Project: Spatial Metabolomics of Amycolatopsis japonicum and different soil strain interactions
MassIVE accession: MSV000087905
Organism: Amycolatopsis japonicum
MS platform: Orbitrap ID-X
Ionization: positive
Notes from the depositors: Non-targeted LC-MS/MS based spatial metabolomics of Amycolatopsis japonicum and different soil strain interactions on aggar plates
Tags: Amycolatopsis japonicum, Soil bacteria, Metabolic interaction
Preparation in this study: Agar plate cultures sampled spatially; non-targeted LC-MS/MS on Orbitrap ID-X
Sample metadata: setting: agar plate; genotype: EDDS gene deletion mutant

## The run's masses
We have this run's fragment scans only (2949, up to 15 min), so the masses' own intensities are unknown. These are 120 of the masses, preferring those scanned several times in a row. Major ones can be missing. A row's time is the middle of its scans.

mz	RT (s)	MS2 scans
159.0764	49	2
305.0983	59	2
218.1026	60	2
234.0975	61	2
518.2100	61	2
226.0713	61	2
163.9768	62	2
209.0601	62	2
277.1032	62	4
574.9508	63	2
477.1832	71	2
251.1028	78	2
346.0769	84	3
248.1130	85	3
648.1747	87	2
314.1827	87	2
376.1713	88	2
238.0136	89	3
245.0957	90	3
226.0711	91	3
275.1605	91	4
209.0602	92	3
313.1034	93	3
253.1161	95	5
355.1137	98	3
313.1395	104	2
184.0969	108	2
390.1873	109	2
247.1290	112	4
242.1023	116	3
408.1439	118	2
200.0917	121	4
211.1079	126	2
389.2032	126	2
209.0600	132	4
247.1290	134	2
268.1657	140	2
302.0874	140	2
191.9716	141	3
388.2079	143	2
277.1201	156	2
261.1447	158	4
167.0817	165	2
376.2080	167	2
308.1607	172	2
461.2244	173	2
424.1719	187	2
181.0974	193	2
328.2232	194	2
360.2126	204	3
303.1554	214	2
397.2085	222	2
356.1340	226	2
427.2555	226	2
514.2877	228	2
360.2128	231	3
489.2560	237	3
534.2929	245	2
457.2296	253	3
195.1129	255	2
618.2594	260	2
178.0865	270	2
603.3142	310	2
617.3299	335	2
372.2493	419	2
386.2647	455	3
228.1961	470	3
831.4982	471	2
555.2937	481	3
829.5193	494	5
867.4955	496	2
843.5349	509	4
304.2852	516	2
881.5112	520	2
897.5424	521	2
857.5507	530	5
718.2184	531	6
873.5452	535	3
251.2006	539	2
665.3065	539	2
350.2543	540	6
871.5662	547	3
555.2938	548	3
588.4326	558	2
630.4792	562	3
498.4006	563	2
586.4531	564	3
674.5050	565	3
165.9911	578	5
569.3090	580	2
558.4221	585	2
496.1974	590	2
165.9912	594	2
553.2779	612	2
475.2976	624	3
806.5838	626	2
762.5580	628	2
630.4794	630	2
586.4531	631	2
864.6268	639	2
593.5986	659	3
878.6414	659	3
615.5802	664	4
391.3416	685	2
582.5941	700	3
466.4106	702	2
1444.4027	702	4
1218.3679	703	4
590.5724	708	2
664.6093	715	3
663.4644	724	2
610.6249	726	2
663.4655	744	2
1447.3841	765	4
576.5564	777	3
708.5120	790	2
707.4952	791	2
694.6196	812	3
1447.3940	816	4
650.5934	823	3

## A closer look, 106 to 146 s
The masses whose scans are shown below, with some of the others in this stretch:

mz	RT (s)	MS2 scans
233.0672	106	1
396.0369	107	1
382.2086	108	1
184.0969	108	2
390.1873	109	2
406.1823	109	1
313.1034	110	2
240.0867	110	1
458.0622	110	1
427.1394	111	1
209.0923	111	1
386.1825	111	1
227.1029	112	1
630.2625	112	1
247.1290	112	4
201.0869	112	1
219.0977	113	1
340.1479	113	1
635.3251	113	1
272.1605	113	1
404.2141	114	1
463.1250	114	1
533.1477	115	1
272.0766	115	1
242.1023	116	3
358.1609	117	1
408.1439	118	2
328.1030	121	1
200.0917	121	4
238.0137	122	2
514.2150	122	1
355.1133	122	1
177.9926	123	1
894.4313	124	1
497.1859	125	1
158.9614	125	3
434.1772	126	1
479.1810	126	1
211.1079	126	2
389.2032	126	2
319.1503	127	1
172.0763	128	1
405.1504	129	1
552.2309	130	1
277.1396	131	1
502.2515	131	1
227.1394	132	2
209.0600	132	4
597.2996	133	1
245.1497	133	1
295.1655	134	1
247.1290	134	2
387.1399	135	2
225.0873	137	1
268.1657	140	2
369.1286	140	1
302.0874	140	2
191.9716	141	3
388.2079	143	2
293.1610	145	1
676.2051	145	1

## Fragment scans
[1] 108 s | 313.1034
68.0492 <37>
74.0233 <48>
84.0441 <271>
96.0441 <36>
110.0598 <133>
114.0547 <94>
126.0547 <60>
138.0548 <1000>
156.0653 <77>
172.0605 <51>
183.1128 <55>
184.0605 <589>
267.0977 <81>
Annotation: The ion is C13H17N2O7+. Class: Carboxylic acids and derivatives.
Fragment ions:
  267.0977 C12H15N2O5+ (CH2O2 lost)
  184.0605 C8H10NO4+ (C5H7NO3 lost)
  183.1128 C9H15N2O2+ (C4H2O5 lost)
  172.0605 C7H10NO4+ (C6H7NO3 lost)
  156.0653 C7H10NO3+ (C6H7NO4 lost)
  138.0548 C7H8NO2+ (C6H9NO5 lost)
  126.0547 C6H8NO2+ (C7H9NO5 lost)
  114.0547 C5H8NO2+ (C8H9NO5 lost)
  110.0598 C6H8NO+
  84.0441 C4H6NO+
  74.0233 C2H4NO2+

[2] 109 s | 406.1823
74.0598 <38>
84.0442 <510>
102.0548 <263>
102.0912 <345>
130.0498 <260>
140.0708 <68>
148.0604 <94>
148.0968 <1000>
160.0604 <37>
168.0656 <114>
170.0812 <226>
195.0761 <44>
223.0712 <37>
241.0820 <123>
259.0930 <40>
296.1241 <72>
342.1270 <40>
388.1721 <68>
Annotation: Ion C16H28N3O9+, likely [M+H]+ of C16H27N3O9; structure open.
Fragment ions:
  388.1721 C16H26N3O8+ (H2O lost)
  296.1241 C13H18N3O5+
  241.0820 C10H13N2O5+ (C6H15NO4 lost)
  195.0761 C9H11N2O3+
  170.0812 C8H12NO3+
  168.0656 C8H10NO3+
  148.0968 C6H14NO3+
  148.0604 C5H10NO4+
  140.0708 C7H10NO2+
  130.0498 C5H8NO3+
  102.0912 C5H12NO+
  102.0548 C4H8NO2+
  84.0442 C4H6NO+

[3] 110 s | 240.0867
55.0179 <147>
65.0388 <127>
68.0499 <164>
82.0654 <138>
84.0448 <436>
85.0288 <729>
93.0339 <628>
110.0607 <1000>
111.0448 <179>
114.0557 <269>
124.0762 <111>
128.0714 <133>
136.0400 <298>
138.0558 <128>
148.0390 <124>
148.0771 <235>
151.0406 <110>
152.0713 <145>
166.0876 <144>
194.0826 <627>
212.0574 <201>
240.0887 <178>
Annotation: The ion is C11H14NO5+.
Fragment ions:
  240.0887 C11H14NO5+ precursor
  152.0713 C8H10NO2+ (C3H4O3 lost)
  148.0390 C8H6NO2+ (C3H8O3 lost)
  136.0400 C7H6NO2+ (C4H8O3 lost)
  128.0714 C6H10NO2+ (C5H4O3 lost)
  124.0762 C7H10NO+ (C4H4O4 lost)
  114.0557 C5H8NO2+ (C6H6O3 lost)
  111.0448 C6H7O2+ (C5H7NO3 lost)
  110.0607 C6H8NO+ (C5H6O4 lost)
  93.0339 C6H5O+ (C5H9NO4 lost)
  85.0288 C4H5O2+ (C7H9NO3 lost)
  84.0448 C4H6NO+ (C7H8O4 lost)
  82.0654 C5H8N+ (C6H6O5 lost)
  68.0499 C4H6N+ (C7H8O5 lost)
  65.0388 C5H5+ (C6H9NO5 lost)
  55.0179 C3H3O+ (C8H11NO4 lost)

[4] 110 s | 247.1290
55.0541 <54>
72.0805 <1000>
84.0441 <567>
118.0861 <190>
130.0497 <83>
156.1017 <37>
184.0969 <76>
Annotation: The ion is C10H19N2O5+. Class: Carboxylic acids and derivatives.
Fragment ions:
  184.0969 C9H14NO3+ (CH5NO2 lost)
  130.0497 C5H8NO3+ (C5H11NO2 lost)
  118.0861 C5H12NO2+ (C5H7NO3 lost)
  84.0441 C4H6NO+ (C6H13NO4 lost)
  72.0805 C4H10N+ (C6H9NO5 lost)
  55.0541 C4H7+ (C6H12N2O5 lost)

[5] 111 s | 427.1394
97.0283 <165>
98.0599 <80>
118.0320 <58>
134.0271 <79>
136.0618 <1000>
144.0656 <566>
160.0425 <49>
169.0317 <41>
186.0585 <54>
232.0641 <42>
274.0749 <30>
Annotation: Ion C16H23N6O6S+, likely [M+H]+ of C16H22N6O6S; structure open.
Candidates for C16H22N6O6S [M+H]+, with the chance of each:
  CC(=O)NC(CCSCC1OC(n2cnc3c(N)ncnc32)C(O)C1O)C(=O)O (in silico) 0.21
  none of these 0.79
Fragment ions:
  186.0585 C8H12NO2S+
  169.0317 C8H9O2S+
  160.0425 C6H10NO2S+
  144.0656 C6H10NO3+
  136.0618 C5H6N5+
  134.0271 C4H8NO2S+
  118.0320 C4H8NOS+
  98.0599 C5H8NO+
  97.0283 C5H5O2+

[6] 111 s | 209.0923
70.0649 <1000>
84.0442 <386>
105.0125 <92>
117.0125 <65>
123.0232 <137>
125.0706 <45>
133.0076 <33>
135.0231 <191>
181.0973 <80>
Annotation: The ion is C10H13N2O3+. Class: Carboxylic acids and derivatives.
Candidates, with the chance of each:
  1,7-diazatricyclo[7.3.0.03,7]dodecane-2,6,8-trione, O=C1C2CCC(=O)N2C(=O)C2CCCN12 as [M+H]+ 0.21
  Cyclo(Pro-Glu), O=C(O)CCC1NC(=O)C2CCCN2C1=O as [M+H-H2O]+ 0.10
  PyroGlu-Pro, O=C1CCC(C(=O)N2CCCC2C(=O)O)N1 as [M+H-H2O]+ 0.06
  none of these 0.63
Fragment ions:
  181.0973 C9H13N2O2+ (CO lost)
  125.0706 C6H9N2O+ (C4H4O2 lost)
  84.0442 C4H6NO+ (C6H7NO2 lost)
  70.0649 C4H8N+ (C6H5NO3 lost)

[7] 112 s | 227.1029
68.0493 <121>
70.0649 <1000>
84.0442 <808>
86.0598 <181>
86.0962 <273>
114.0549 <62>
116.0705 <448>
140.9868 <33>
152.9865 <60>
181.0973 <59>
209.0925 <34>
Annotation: Tentative: PyroGlu-Pro (C10H14N2O4, [M+H]+), O=C1CCC(C(=O)N2CCCC2C(=O)O)N1, or a close isomer. Class: Organic acids and derivatives > Carboxylic acids and derivatives.
Fragment ions:
  209.0925 C10H13N2O3+ (H2O lost)
  181.0973 C9H13N2O2+ (CH2O2 lost)
  116.0705 C5H10NO2+ (C5H5NO2 lost)
  86.0962 C5H12N+ (C5H3NO4 lost)
  86.0598 C4H8NO+ (C6H7NO3 lost)
  84.0442 C4H6NO+ (C6H9NO3 lost)
  70.0649 C4H8N+ (C6H7NO4 lost)

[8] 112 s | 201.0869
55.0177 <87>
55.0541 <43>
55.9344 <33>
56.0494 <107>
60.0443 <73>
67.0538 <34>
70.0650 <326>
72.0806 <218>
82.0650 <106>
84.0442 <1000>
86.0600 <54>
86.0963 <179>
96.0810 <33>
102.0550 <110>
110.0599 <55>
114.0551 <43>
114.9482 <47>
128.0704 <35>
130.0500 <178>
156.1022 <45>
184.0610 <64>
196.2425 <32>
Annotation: The ion is C8H13N2O4+. Class: Carboxylic acids and derivatives.
Fragment ions:
  184.0610 C8H10NO4+ (NH3 lost)
  130.0500 C5H8NO3+ (C3H5NO lost)
  114.0551 C5H8NO2+ (C3H5NO2 lost)
  110.0599 C6H8NO+ (C2H5NO3 lost)
  102.0550 C4H8NO2+ (C4H5NO2 lost)
  86.0963 C5H12N+ (C3HNO4 lost)
  86.0600 C4H8NO+ (C4H5NO3 lost)
  84.0442 C4H6NO+ (C4H7NO3 lost)
  82.0650 C5H8N+ (C3H5NO4 lost)
  72.0806 C4H10N+ (C4H3NO4 lost)
  70.0650 C4H8N+ (C4H5NO4 lost)
  60.0443 C2H6NO+ (C6H7NO3 lost)
  56.0494 C3H6N+ (C5H7NO4 lost)
  55.0541 C4H7+ (C4H6N2O4 lost)
  55.0177 C3H3O+ (C5H10N2O3 lost)

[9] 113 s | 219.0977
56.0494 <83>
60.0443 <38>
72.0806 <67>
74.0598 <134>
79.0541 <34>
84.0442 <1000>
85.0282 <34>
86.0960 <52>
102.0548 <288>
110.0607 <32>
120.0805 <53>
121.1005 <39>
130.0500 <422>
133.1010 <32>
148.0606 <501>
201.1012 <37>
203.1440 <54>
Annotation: The ion is C8H15N2O5+. Class: Carboxylic acids and derivatives.
Fragment ions:
  148.0606 C5H10NO4+ (C3H5NO lost)
  130.0500 C5H8NO3+ (C3H7NO2 lost)
  102.0548 C4H8NO2+ (C4H7NO3 lost)
  86.0960 C5H12N+ (C3H3NO5 lost)
  84.0442 C4H6NO+ (C4H9NO4 lost)
  74.0598 C3H8NO+ (C5H7NO4 lost)
  72.0806 C4H10N+ (C4H5NO5 lost)
  56.0494 C3H6N+ (C5H9NO5 lost)

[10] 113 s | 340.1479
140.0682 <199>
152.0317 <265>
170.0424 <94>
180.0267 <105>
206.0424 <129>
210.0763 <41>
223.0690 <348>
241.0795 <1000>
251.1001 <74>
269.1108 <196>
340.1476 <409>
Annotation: Ion C13H23N3NaO6+, likely [M+Na]+ of C13H23N3O6; structure open.
Fragment ions:
  340.1476 C13H23N3NaO6+ precursor
  269.1108 C10H18N2NaO5+ (C3H5NO lost)
  251.1001 C10H16N2NaO4+ (C3H7NO2 lost)
  241.0795 C8H14N2NaO5+ (C5H9NO lost)
  223.0690 C8H12N2NaO4+ (C5H11NO2 lost)
  210.0763 C10H12NO4+
  206.0424 C8H9NNaO4+ (C5H14N2O2 lost)
  180.0267 C6H7NNaO4+ (C7H16N2O2 lost)
  170.0424 C5H9NNaO4+ (C8H14N2O2 lost)
  152.0317 C5H7NNaO3+ (C8H16N2O3 lost)
  140.0682 C5H11NNaO2+

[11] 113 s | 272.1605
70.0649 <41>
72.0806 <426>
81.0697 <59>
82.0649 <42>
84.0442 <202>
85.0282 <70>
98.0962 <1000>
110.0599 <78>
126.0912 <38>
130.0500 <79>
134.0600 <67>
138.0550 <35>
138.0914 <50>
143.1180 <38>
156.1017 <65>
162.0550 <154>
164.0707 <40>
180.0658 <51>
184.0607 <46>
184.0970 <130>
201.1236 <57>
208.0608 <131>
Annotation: The ion is C12H22N3O4+.
Fragment ions:
  201.1236 C9H17N2O3+ (C3H5NO lost)
  184.0970 C9H14NO3+ (C3H8N2O lost)
  184.0607 C8H10NO4+ (C4H12N2 lost)
  180.0658 C9H10NO3+
  162.0550 C9H8NO2+
  156.1017 C8H14NO2+ (C4H8N2O2 lost)
  138.0914 C8H12NO+ (C4H10N2O3 lost)
  134.0600 C8H8NO+
  130.0500 C5H8NO3+ (C7H14N2O lost)
  110.0599 C6H8NO+ (C6H14N2O3 lost)
  98.0962 C6H12N+ (C6H10N2O4 lost)
  85.0282 C4H5O2+ (C8H17N3O2 lost)
  84.0442 C4H6NO+ (C8H16N2O3 lost)
  82.0649 C5H8N+ (C7H14N2O4 lost)
  81.0697 C6H9+ (C6H13N3O4 lost)
  72.0806 C4H10N+
  70.0649 C4H8N+

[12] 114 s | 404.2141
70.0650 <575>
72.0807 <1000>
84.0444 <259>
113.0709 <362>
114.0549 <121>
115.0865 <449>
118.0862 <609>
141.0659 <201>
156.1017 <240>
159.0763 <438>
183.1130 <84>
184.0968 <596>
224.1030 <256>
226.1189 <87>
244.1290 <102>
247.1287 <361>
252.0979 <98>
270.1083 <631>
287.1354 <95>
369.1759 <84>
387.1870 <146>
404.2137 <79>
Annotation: Ion C16H30N5O7+, likely [M+H]+ of C16H29N5O7; structure open.
Fragment ions:
  404.2137 C16H30N5O7+ precursor
  387.1870 C16H27N4O7+ (NH3 lost)
  369.1759 C16H25N4O6+ (H2O + NH3 lost)
  287.1354 C11H19N4O5+ (C5H11NO2 lost)
  270.1083 C11H16N3O5+ (C5H14N2O2 lost)
  247.1287 C10H19N2O5+ (C6H11N3O2 lost)
  244.1290 C10H18N3O4+ (C6H12N2O3 lost)
  226.1189 C10H16N3O3+ (C6H14N2O4 lost)
  224.1030 C10H14N3O3+ (C6H16N2O4 lost)
  184.0968 C9H14NO3+
  183.1130 C9H15N2O2+
  159.0763 C6H11N2O3+
  156.1017 C8H14NO2+
  141.0659 C6H9N2O2+
  118.0862 C5H12NO2+
  115.0865 C5H11N2O+
  114.0549 C5H8NO2+
  113.0709 C5H9N2O+
  84.0444 C4H6NO+
  72.0807 C4H10N+
  70.0650 C4H8N+

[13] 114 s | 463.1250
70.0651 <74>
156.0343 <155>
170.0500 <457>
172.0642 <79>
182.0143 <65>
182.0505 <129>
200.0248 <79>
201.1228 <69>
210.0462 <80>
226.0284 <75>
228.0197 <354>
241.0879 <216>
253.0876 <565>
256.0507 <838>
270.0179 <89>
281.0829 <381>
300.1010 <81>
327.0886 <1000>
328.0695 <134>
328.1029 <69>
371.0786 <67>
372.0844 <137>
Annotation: By mass alone: 70.0651 C4H8N+.

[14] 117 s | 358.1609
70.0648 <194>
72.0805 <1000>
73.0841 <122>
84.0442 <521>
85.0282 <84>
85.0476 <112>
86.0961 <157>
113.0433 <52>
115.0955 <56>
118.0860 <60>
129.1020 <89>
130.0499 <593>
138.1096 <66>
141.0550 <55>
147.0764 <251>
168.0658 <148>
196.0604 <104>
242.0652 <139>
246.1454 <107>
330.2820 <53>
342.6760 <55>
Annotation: Best ion formula, uncertain: C15H24N3O7+.
Fragment ions:
  246.1454 C10H20N3O4+ (C5H4O3 lost)
  242.0652 C10H12NO6+ (C5H12N2O lost)
  196.0604 C9H10NO4+ (C6H14N2O3 lost)
  168.0658 C8H10NO3+ (C7H14N2O4 lost)
  147.0764 C5H11N2O3+
  141.0550 C7H9O3+
  130.0499 C5H8NO3+
  129.1020 C6H13N2O+
  118.0860 C5H12NO2+
  86.0961 C5H12N+
  85.0282 C4H5O2+
  84.0442 C4H6NO+
  72.0805 C4H10N+
  70.0648 C4H8N+

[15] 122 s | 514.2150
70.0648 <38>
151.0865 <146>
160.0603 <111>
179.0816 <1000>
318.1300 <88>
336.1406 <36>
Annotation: By mass alone: 160.0603 C6H10NO4+, 151.0865 C8H11N2O+. Formula candidates: C21H32N5O10+ 0.26.

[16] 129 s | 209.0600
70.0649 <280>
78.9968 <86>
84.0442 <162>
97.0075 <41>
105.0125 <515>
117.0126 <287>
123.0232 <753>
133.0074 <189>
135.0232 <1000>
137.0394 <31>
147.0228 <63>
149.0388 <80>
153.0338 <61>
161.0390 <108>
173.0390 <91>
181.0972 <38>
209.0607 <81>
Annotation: By mass alone: 84.0442 C4H6NO+, 70.0649 C4H8N+.

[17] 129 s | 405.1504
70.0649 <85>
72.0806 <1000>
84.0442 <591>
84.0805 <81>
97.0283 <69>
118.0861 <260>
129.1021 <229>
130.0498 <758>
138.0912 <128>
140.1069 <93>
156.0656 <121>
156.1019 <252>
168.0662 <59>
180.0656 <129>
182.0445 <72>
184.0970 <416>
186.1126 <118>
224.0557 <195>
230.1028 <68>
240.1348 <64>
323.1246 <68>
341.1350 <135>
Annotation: Best ion formula, uncertain: C16H25N2O10+. Class: Carboxylic acids and derivatives.
Fragment ions:
  341.1350 C15H21N2O7+ (CH2O2 + H2O lost)
  230.1028 C10H16NO5+ (C6H9NO5 lost)
  224.0557 C10H10NO5+ (C6H15NO5 lost)
  186.1126 C9H16NO3+
  184.0970 C9H14NO3+
  182.0445 C8H8NO4+
  180.0656 C9H10NO3+
  168.0662 C8H10NO3+
  156.1019 C8H14NO2+
  156.0656 C7H10NO3+
  140.1069 C8H14NO+
  138.0912 C8H12NO+
  130.0498 C5H8NO3+
  129.1021 C6H13N2O+
  118.0861 C5H12NO2+
  97.0283 C5H5O2+
  84.0805 C5H10N+
  84.0442 C4H6NO+
  72.0806 C4H10N+
  70.0649 C4H8N+

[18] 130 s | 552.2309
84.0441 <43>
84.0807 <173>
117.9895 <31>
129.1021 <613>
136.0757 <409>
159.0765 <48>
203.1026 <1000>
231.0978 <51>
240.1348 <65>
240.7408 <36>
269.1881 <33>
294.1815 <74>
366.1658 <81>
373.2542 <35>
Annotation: Tentatively CC(NC(=O)C(N)CC(=O)O)C(=O)NC(Cc1ccc(O)cc1)C(=O)N1CCCC1C(=O)NC(CO)C(=O)O or a related isomer (C24H33N5O10, [M+H]+).
Candidates for C24H33N5O10 [M+H]+, with the chance of each:
  CC(NC(=O)C(N)CC(=O)O)C(=O)NC(Cc1ccc(O)cc1)C(=O)N1CCCC1C(=O)NC(CO)C(=O)O 0.07
  NCC(=O)NC(CCC(=O)O)C(=O)NC(Cc1ccc(O)cc1)C(=O)N1CCCC1C(=O)NC(CO)C(=O)O (in silico) 0.03
  none of these 0.90
Fragment ions:
  366.1658 C17H24N3O6+ (C7H10N2O4 lost)
  294.1815 C15H24N3O3+
  240.1348 C11H18N3O3+
  231.0978 C9H15N2O5+
  203.1026 C8H15N2O4+
  159.0765 C6H11N2O3+
  136.0757 C8H10NO+
  129.1021 C6H13N2O+
  84.0807 C5H10N+
  84.0441 C4H6NO+

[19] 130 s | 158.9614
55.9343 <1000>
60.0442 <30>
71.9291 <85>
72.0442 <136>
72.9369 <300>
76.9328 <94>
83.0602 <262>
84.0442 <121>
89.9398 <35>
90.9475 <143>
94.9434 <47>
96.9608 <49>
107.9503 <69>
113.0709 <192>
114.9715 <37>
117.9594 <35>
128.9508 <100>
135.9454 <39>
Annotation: Likely salt cluster ion.

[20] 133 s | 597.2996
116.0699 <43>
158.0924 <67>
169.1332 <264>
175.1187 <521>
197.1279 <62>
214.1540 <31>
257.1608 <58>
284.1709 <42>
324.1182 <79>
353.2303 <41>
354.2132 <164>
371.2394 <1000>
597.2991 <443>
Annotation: By mass alone: 169.1332 C9H17N2O+, 158.0924 C6H12N3O2+.

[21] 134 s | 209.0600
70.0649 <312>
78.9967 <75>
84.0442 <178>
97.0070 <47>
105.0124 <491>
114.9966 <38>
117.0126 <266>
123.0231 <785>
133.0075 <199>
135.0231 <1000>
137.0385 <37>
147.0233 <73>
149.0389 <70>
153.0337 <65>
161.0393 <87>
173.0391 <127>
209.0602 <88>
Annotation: Neutral losses: 2 H2O to 173.0391. By mass alone: 84.0442 C4H6NO+, 70.0649 C4H8N+.

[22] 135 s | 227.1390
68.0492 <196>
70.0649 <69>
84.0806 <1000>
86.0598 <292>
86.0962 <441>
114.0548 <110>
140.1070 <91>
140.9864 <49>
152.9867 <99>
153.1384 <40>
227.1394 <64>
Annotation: Ion C11H19N2O3+, likely [M+H]+ of C11H18N2O3; structure open. Class: Carboxylic acids and derivatives.
Candidates for C11H18N2O3 [M+H]+, with the chance of each:
  CC(C)CC1NC(=O)C2C(O)CCN2C1=O 0.34
  cyclo(L-Leu-L-4-Hyp), CC(C)CC1NC(=O)C2CC(O)CN2C1=O 0.10
  CC(C)CC1N=C(O)C2CCC(O)N2C1=O 0.04
  CCC(C)C1NC(=O)C2C(O)CCN2C1=O 0.04
  none of these 0.48
Fragment ions:
  227.1394 C11H19N2O3+ precursor
  153.1384 C9H17N2+ (C2H2O3 lost)
  140.1070 C8H14NO+ (C3H5NO2 lost)
  114.0548 C5H8NO2+ (C6H11NO lost)
  86.0962 C5H12N+ (C6H7NO3 lost)
  86.0598 C4H8NO+ (C7H11NO2 lost)
  84.0806 C5H10N+ (C6H9NO3 lost)
  70.0649 C4H8N+ (C7H11NO3 lost)
  68.0492 C4H6N+ (C7H13NO3 lost)

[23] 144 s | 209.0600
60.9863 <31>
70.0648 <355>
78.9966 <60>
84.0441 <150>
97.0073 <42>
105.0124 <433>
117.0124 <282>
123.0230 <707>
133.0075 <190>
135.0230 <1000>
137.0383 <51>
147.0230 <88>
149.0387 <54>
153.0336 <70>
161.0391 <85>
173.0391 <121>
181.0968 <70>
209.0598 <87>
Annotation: Neutral losses: 2 H2O to 173.0391. By mass alone: 84.0441 C4H6NO+, 70.0648 C4H8N+.

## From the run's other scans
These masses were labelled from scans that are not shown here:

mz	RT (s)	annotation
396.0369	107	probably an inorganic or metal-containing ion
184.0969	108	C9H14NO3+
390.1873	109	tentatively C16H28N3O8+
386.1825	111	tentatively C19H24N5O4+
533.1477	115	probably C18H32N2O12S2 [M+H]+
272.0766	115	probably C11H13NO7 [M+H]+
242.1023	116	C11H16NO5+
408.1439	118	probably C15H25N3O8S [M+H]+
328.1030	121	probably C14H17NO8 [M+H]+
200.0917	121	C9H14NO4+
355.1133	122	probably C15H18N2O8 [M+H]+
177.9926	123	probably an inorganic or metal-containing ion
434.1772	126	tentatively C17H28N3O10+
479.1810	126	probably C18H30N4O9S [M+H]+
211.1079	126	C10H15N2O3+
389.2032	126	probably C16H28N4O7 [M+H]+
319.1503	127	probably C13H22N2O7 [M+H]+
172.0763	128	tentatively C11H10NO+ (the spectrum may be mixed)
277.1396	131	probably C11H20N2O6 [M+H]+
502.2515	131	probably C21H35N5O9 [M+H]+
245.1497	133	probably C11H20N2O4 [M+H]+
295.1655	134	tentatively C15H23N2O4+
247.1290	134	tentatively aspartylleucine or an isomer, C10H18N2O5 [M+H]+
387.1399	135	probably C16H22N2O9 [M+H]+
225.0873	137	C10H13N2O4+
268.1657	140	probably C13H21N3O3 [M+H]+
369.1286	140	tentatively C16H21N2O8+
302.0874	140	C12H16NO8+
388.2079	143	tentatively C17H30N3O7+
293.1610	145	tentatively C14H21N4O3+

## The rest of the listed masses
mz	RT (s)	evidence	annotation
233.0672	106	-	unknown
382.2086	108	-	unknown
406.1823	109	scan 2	probably C16H27N3O9 [M+H]+
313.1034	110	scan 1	C13H17N2O7+
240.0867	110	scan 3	C11H14NO5+
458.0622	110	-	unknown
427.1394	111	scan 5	probably C16H22N6O6S [M+H]+
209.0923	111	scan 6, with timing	probably [M+H-H2O]+ of the molecule that gives 227.1029 (tentatively PyroGlu-Pro or an isomer)
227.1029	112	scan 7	tentatively PyroGlu-Pro or an isomer, C10H14N2O4 [M+H]+
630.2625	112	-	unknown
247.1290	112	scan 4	C10H19N2O5+
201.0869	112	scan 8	C8H13N2O4+
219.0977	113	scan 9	C8H15N2O5+
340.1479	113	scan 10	probably C13H23N3O6 [M+Na]+
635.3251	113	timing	probably [2M+H]+ of the molecule that gives 340.1479 (C13H23N3O6)
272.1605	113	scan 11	C12H22N3O4+
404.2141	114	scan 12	probably C16H29N5O7 [M+H]+
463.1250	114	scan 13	unknown
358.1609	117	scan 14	tentatively C15H24N3O7+
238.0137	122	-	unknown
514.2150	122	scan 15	unknown
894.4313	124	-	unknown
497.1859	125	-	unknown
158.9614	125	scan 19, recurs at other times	probably a salt cluster ion (perhaps background, or a peak's tail)
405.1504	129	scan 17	tentatively C16H25N2O10+
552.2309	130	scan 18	tentatively CC(NC(=O)C(N)CC(=O)O)C(=O)NC(Cc1ccc(O)cc1)C(=O)N1CCCC1C(=O)NC(CO)C(=O)O or an isomer, C24H33N5O10 [M+H]+
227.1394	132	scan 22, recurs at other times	probably C11H18N2O3 [M+H]+ (perhaps background, or a peak's tail)
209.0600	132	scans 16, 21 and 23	unknown
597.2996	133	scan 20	unknown
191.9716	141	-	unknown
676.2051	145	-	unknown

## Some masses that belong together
- At 112 s, 2 masses probably come from one molecule, tentatively PyroGlu-Pro or an isomer (C10H14N2O4): 227.1029 [M+H]+ and 209.0923 [M+H-H2O]+.
- At 113 s, 2 masses probably come from one molecule, C13H23N3O6: 340.1479 [M+Na]+ and 635.3251 [2M+H]+.